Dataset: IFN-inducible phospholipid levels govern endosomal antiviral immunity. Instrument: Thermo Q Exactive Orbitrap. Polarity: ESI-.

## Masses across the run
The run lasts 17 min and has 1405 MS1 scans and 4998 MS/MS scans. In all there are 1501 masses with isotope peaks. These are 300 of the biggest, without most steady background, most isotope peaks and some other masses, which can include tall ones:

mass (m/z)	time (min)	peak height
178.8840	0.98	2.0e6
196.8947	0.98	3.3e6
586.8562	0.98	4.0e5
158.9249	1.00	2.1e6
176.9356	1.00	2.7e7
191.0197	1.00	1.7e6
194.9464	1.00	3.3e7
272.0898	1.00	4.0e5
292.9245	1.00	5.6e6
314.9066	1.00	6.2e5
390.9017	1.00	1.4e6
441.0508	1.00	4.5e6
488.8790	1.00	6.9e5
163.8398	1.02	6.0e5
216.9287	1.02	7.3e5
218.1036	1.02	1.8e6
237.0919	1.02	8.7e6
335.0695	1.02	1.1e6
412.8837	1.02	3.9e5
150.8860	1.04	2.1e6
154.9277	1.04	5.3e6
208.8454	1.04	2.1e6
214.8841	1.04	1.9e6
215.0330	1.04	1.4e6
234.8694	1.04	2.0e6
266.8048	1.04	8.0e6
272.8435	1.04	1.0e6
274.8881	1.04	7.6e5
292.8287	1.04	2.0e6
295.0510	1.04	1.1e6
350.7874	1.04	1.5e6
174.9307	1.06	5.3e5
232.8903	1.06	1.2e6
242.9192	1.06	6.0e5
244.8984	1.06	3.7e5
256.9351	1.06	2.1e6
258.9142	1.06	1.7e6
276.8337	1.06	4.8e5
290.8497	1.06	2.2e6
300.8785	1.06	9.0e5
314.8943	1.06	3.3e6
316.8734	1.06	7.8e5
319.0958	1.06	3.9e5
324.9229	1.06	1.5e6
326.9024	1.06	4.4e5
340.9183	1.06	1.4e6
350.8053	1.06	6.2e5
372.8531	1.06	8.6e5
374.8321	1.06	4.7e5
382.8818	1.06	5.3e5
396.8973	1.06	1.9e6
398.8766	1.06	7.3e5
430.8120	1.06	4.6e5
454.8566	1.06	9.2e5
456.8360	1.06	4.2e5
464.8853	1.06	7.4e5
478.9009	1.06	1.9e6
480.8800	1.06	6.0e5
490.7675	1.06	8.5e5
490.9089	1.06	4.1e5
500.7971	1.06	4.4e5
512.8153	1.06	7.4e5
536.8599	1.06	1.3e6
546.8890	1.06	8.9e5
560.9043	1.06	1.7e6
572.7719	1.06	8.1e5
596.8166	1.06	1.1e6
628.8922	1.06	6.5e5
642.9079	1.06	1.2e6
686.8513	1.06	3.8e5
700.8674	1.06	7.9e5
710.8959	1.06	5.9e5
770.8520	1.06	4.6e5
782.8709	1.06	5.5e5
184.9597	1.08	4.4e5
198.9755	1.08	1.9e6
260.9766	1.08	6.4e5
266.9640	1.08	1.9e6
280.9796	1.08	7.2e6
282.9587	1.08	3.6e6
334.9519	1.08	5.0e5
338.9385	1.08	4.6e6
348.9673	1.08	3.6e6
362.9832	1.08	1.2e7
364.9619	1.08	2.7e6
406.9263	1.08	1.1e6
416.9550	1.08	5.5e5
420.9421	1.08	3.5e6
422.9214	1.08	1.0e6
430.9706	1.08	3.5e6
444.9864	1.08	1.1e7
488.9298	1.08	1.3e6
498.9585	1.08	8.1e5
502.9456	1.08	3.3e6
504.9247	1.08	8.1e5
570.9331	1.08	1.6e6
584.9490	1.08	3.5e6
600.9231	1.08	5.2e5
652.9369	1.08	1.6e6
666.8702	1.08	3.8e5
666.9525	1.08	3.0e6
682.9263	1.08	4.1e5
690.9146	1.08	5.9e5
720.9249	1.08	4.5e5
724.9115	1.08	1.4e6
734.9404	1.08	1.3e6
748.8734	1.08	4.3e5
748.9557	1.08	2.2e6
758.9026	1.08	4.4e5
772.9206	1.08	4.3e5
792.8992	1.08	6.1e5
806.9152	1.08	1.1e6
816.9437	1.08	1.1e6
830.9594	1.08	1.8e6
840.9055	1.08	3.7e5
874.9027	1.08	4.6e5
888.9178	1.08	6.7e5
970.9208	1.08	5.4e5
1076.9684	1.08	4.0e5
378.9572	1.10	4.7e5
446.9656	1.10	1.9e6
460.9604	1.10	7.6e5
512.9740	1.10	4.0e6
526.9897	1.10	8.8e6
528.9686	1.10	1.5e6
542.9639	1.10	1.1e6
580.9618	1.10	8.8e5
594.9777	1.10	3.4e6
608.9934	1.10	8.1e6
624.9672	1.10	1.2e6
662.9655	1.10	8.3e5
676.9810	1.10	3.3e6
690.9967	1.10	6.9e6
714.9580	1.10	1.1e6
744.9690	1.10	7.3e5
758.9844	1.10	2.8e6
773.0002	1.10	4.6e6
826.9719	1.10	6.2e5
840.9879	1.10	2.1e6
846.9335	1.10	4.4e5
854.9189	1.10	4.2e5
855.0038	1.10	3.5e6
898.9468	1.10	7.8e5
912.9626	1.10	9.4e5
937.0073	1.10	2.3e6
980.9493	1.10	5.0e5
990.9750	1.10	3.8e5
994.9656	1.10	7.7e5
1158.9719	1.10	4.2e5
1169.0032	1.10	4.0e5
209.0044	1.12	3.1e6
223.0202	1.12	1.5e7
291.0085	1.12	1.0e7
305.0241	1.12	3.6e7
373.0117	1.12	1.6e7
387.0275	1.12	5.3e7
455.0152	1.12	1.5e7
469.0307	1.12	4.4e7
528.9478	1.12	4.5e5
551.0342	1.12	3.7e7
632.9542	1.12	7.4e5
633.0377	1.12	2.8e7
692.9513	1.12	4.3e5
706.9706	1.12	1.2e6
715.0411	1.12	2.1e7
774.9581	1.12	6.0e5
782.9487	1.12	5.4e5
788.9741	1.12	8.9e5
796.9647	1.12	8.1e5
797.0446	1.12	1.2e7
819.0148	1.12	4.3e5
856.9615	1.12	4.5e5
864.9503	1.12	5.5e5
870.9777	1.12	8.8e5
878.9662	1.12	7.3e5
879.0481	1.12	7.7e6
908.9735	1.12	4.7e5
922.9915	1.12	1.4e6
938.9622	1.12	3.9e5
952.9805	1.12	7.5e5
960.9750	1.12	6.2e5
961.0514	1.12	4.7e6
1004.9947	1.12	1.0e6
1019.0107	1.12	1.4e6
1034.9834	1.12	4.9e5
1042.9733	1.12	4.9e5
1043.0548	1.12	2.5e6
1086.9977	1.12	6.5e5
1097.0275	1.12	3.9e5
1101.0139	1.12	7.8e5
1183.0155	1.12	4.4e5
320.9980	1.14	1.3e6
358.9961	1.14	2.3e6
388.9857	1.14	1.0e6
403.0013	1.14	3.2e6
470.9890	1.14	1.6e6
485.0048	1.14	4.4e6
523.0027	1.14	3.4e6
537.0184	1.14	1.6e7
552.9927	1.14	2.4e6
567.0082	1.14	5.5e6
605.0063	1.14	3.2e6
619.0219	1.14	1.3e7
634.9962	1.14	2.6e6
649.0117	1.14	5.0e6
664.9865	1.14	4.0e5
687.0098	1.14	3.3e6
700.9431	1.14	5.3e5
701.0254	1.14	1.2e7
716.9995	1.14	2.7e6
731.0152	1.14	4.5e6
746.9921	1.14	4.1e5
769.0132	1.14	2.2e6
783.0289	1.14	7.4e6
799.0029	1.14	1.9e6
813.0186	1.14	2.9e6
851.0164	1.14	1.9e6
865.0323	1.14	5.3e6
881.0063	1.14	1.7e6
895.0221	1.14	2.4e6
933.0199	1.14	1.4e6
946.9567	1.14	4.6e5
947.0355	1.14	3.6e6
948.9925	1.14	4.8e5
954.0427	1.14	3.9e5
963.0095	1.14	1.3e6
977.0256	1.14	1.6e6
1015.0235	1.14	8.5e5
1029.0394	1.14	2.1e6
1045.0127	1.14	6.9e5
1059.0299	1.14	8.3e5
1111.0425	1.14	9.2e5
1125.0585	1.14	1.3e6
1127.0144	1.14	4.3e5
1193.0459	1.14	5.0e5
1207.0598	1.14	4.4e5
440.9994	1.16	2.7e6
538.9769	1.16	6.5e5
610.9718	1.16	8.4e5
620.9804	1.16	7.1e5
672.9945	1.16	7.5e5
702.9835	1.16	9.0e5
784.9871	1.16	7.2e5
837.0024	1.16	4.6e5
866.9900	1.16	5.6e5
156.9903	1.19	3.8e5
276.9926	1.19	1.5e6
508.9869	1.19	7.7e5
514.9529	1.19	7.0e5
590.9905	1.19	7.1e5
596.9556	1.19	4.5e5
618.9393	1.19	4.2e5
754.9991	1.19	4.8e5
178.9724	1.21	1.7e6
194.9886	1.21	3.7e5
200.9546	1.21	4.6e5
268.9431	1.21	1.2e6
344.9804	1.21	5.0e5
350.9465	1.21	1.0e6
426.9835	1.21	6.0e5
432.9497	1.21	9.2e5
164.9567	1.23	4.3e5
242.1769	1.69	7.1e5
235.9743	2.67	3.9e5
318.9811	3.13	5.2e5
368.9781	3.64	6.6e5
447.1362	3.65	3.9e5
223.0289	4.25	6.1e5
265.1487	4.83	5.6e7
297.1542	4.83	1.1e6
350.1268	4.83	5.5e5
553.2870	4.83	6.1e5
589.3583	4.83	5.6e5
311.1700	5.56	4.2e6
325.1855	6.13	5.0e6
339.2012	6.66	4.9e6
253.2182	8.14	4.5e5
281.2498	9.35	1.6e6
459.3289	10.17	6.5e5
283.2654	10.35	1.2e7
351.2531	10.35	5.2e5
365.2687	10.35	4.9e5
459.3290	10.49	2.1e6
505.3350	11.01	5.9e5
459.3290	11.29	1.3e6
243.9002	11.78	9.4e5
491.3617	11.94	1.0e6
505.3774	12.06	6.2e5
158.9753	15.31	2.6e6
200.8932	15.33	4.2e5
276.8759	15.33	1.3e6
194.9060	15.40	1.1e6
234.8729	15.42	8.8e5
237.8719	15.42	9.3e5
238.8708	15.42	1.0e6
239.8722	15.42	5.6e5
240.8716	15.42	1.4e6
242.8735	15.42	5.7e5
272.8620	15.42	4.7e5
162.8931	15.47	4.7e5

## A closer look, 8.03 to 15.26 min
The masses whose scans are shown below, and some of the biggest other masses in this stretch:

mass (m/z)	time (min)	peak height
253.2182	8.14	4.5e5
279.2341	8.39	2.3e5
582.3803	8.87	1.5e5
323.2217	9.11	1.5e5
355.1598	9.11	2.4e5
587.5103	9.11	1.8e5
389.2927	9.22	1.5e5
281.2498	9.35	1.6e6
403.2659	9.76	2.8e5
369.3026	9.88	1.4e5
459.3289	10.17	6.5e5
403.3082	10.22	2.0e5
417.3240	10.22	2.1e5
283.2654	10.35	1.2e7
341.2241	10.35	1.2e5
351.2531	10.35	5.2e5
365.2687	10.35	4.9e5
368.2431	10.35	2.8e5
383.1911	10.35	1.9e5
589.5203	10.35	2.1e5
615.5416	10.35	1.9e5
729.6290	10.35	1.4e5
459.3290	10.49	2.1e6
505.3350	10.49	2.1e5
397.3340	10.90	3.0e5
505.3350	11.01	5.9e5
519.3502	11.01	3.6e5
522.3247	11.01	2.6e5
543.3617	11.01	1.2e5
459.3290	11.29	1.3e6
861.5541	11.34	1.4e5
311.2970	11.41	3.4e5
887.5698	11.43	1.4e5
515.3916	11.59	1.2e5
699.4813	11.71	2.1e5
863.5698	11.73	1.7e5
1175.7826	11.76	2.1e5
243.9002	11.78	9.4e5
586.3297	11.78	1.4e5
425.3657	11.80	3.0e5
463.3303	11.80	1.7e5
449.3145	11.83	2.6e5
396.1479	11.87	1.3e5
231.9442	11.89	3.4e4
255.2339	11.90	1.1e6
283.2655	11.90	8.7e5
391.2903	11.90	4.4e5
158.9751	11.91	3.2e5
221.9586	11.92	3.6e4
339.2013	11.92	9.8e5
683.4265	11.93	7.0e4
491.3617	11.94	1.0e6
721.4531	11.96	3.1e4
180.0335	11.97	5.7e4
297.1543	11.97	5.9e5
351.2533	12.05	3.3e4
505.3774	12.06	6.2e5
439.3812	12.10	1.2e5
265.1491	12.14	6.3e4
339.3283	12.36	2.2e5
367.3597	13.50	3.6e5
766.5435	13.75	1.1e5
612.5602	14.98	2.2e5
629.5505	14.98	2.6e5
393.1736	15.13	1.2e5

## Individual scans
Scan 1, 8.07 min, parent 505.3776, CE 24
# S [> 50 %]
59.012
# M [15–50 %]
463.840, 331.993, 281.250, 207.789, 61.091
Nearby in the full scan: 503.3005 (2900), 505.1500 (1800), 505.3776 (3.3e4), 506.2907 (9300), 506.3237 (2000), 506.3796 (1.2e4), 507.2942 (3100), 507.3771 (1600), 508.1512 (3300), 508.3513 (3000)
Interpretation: Formula candidates: C27H53O8-, score 0.14.

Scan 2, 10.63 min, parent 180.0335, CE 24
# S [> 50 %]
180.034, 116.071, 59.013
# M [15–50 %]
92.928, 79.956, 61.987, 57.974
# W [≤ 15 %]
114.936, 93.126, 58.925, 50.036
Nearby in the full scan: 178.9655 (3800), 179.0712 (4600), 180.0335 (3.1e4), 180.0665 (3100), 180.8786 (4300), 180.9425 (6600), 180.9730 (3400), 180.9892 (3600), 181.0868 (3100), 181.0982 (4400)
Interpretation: Unassigned.

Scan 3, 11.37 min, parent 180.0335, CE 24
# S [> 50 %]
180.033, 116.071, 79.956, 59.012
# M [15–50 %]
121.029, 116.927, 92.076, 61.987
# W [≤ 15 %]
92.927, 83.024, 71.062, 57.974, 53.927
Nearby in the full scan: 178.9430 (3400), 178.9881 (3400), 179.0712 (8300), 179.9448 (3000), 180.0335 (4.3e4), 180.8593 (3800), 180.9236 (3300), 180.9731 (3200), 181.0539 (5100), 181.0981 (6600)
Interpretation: Formula candidates: C5H10NO4S-, score 0.87. Assuming C5H10NO4S-: fragments: 116.071 C5H10NO2-, 59.012 C2H3O2-, 57.974 CNS-.

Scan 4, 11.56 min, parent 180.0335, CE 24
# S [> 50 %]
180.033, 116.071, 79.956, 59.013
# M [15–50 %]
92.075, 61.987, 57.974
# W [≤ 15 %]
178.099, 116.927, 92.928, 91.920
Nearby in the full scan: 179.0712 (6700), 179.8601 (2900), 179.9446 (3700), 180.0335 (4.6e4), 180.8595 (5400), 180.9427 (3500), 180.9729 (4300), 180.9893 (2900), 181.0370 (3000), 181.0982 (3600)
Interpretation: Formula candidates: C5H10NO4S-, score 0.78. Assuming C5H10NO4S-: assigned product ions: 116.071 C5H10NO2-, 59.013 C2H3O2-, 57.974 CNS-.

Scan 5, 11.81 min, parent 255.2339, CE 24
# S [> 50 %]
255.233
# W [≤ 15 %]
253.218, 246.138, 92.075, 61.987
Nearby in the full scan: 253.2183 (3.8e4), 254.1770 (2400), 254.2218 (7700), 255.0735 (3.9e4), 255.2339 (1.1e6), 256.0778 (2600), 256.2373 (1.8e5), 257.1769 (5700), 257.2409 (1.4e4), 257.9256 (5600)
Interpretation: Tentative composition C16H31O2-.

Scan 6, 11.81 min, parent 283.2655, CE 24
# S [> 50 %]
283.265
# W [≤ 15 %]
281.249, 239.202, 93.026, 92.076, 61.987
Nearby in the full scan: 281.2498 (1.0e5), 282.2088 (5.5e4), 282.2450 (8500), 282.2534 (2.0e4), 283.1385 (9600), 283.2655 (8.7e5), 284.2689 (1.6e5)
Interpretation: Tentative composition C18H35O2-. May be an in-source fragment.

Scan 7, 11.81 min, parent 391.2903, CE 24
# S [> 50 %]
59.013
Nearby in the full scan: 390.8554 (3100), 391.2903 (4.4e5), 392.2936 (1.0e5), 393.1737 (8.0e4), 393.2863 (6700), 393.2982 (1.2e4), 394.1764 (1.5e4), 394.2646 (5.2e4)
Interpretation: Formula candidates: C21H43O4S-, score 0.12.

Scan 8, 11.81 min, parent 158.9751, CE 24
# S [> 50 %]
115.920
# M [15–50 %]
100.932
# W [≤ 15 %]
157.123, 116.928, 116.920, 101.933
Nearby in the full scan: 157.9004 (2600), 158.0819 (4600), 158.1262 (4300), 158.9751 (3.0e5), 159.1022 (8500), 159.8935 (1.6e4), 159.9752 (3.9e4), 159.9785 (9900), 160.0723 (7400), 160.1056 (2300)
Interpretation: Likely inorganic or metal-containing ion. (p = 0.80)

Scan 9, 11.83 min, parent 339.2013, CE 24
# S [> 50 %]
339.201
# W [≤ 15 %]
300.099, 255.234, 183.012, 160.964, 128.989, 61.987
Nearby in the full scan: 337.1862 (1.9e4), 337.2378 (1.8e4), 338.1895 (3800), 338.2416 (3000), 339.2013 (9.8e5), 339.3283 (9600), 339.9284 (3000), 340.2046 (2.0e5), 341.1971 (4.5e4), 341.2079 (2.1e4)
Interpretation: Tentative composition C19H31O3S-. This scan alone may not settle the call.

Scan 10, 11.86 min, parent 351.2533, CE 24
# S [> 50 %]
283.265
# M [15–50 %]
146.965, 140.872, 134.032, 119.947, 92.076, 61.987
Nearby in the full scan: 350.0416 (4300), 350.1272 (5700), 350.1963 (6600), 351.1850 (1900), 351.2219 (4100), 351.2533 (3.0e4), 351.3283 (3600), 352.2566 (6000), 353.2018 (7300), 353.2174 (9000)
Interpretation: Tentative composition C21H35O4-. Some main peaks are unassigned, so the spectrum may be mixed.

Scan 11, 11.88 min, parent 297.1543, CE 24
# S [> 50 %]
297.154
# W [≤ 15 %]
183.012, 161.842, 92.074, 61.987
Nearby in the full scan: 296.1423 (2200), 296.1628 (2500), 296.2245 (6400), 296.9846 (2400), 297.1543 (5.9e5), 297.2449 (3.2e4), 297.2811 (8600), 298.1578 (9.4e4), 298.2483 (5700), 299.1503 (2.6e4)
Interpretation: Ion formula C16H25O3S-; adduct and structure open.

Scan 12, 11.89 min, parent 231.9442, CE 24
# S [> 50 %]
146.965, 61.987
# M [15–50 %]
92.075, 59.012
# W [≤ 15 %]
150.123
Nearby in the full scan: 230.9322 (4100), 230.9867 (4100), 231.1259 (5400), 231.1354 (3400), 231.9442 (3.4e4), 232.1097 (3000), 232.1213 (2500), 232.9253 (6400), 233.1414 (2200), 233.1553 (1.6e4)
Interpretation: Likely inorganic or metal-containing ion. (p = 0.80)

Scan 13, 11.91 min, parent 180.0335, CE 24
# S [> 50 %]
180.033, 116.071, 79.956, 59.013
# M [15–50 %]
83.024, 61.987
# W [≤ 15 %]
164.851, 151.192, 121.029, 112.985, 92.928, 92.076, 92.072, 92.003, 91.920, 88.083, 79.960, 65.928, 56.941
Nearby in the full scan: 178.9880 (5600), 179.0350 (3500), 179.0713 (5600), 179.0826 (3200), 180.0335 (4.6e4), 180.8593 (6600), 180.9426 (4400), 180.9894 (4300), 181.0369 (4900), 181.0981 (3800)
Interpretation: Tentative composition C5H10NO4S-. This spectrum alone may not be enough to confirm it. (p = 0.63).
Peak formulas, by exact mass: 180.033 precursor | 116.071 C5H10NO2- (loss of O2S) | 92.072 C3H10NO2- (loss of C2O2S) | 59.013 C2H3O2-

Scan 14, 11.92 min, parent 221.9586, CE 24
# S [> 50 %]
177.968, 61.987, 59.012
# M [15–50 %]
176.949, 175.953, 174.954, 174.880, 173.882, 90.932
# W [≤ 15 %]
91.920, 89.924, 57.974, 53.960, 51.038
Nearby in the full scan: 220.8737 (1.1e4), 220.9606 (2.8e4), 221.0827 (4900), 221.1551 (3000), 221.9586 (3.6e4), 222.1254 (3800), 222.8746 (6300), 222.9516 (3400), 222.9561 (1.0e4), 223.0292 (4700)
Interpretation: Likely inorganic or metal-containing ion. (p = 0.80)

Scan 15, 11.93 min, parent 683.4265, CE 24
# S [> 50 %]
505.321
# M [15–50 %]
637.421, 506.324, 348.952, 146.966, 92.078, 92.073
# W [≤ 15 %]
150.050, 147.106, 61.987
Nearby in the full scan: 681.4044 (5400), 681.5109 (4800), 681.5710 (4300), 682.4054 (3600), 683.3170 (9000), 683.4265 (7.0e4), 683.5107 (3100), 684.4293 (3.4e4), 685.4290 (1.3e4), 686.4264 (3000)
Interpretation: Neutral losses: CH2O2 to 637.421.

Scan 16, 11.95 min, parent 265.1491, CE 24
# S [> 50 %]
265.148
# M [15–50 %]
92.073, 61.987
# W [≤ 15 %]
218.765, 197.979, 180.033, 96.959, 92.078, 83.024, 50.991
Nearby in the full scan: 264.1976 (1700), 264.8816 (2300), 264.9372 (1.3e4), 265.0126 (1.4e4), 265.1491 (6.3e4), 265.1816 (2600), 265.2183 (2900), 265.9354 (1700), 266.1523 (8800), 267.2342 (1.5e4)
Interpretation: Tentative composition C12H25O4S-.

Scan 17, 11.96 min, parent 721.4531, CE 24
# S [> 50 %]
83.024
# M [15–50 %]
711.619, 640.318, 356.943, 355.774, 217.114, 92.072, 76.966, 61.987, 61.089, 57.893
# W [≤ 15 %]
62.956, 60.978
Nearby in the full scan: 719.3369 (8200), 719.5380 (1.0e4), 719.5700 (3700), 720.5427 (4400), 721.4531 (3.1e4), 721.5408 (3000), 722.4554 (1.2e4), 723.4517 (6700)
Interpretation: No annotation.

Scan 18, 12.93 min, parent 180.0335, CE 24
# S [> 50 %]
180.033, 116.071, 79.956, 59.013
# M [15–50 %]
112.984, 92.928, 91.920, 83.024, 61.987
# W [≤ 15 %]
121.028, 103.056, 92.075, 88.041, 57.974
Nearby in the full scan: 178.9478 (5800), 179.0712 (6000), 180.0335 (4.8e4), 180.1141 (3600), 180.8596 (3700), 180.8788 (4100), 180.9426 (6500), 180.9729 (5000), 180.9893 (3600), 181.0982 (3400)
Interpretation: Formula candidates: C5H10NO4S-, score 0.75. Assuming C5H10NO4S-: fragments: 116.071 C5H10NO2-, 88.041 C3H6NO2-, 59.013 C2H3O2-.

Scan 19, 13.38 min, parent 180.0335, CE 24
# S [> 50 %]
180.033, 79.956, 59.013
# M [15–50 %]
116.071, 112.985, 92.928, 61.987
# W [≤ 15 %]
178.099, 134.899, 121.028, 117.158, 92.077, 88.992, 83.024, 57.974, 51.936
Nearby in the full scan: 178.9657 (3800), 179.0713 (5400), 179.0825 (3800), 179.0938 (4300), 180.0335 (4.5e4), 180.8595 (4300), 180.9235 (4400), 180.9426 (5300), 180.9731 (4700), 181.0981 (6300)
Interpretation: No annotation.

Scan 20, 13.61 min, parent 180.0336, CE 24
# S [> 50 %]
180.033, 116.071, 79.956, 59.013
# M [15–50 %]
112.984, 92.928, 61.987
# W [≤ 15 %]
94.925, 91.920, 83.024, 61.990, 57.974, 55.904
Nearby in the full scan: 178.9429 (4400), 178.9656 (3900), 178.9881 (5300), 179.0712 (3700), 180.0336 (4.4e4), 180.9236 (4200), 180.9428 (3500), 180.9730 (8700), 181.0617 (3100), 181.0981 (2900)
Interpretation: Formula candidates: C5H10NO4S-, score 0.80. Assuming C5H10NO4S-: peaks explained: 116.071 C5H10NO2-, 59.013 C2H3O2-, 57.974 CNS-.

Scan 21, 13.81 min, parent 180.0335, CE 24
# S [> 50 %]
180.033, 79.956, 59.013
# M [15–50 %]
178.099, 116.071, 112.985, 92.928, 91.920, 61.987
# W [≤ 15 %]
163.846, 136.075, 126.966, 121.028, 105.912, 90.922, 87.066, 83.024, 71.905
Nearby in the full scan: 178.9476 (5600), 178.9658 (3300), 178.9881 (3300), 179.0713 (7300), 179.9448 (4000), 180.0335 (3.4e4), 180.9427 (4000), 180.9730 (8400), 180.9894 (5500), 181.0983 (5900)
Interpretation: Formula candidates: C5H10NO4S-, score 0.18.

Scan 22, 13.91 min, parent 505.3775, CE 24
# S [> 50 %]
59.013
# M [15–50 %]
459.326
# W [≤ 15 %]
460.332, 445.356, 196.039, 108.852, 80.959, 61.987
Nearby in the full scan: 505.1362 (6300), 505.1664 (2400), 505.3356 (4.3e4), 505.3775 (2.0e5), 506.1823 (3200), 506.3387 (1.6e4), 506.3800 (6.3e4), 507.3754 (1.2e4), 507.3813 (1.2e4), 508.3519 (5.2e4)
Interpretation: Formula candidates: C28H49N4O4-, score 0.09.

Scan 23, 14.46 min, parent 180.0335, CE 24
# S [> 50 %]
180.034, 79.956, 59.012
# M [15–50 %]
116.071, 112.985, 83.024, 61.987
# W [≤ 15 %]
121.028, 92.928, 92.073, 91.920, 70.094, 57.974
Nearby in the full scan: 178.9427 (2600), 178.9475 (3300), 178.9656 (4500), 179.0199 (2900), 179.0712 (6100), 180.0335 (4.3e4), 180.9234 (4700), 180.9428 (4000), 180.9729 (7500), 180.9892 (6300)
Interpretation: No annotation.

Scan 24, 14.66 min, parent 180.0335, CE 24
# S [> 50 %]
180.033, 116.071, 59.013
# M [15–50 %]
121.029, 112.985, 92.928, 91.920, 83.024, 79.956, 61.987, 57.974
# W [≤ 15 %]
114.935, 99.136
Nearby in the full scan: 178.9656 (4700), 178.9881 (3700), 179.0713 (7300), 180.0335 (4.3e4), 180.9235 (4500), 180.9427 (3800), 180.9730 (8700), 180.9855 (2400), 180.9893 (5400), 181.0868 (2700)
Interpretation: Formula candidates: C5H10NO4S-, score 0.41.

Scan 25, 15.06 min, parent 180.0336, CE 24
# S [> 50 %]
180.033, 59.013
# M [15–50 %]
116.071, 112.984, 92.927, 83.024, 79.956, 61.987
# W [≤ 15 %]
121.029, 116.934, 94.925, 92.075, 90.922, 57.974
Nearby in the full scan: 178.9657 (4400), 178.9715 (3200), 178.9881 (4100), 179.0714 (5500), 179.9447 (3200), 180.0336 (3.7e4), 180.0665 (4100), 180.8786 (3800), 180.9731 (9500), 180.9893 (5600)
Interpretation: Not annotated.

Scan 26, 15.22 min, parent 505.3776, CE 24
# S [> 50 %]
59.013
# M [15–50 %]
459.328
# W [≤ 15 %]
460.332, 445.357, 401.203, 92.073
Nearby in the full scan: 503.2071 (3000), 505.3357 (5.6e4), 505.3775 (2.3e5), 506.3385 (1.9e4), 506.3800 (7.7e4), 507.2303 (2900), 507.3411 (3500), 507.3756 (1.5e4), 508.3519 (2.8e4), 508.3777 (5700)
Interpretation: Unknown.

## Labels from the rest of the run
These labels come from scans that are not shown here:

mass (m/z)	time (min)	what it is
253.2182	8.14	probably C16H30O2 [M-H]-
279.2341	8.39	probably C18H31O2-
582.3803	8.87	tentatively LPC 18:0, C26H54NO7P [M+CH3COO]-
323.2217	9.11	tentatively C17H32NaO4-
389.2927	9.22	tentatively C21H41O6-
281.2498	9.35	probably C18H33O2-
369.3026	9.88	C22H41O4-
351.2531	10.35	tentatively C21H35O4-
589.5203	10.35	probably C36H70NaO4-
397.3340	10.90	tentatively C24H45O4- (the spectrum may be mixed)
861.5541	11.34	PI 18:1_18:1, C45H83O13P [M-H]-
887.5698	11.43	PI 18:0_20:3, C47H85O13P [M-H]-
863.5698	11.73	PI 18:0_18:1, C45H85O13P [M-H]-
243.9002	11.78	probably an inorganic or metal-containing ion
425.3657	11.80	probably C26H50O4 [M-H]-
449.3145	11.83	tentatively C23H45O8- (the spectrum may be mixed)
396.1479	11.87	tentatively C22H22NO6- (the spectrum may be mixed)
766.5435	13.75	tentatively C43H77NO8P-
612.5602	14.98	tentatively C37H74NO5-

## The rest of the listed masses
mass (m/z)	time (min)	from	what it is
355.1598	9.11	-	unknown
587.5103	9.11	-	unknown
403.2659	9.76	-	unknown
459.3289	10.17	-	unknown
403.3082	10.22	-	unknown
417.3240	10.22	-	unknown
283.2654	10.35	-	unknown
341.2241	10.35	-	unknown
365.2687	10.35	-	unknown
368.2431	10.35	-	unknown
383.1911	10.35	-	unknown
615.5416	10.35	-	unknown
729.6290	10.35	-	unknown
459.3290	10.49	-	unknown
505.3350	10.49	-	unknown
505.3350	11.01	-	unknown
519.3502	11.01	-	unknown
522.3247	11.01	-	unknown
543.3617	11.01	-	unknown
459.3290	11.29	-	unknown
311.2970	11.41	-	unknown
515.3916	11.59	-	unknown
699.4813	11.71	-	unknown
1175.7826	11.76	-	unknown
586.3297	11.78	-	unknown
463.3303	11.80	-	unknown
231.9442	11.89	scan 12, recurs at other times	probably an inorganic or metal-containing ion (perhaps background, or a peak's tail)
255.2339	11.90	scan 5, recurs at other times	tentatively C16H31O2- (perhaps background, or a peak's tail)
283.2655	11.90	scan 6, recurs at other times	tentatively C18H35O2- (perhaps background, or a peak's tail)
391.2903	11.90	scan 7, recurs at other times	unknown (perhaps background, or a peak's tail)
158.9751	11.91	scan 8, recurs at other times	probably an inorganic or metal-containing ion (perhaps background, or a peak's tail)
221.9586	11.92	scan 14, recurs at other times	probably an inorganic or metal-containing ion (perhaps background, or a peak's tail)
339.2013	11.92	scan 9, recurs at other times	tentatively C19H31O3S- (perhaps background, or a peak's tail)
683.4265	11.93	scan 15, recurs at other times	unknown (perhaps background, or a peak's tail)
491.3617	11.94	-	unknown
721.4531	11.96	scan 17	unknown
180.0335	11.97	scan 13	tentatively C5H10NO4S-
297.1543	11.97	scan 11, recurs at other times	probably C16H25O3S- (perhaps background, or a peak's tail)
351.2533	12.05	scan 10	tentatively C21H35O4- (the spectrum may be mixed)
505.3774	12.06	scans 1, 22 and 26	unknown
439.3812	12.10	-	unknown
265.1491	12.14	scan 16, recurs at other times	tentatively C12H25O4S- (perhaps background, or a peak's tail)
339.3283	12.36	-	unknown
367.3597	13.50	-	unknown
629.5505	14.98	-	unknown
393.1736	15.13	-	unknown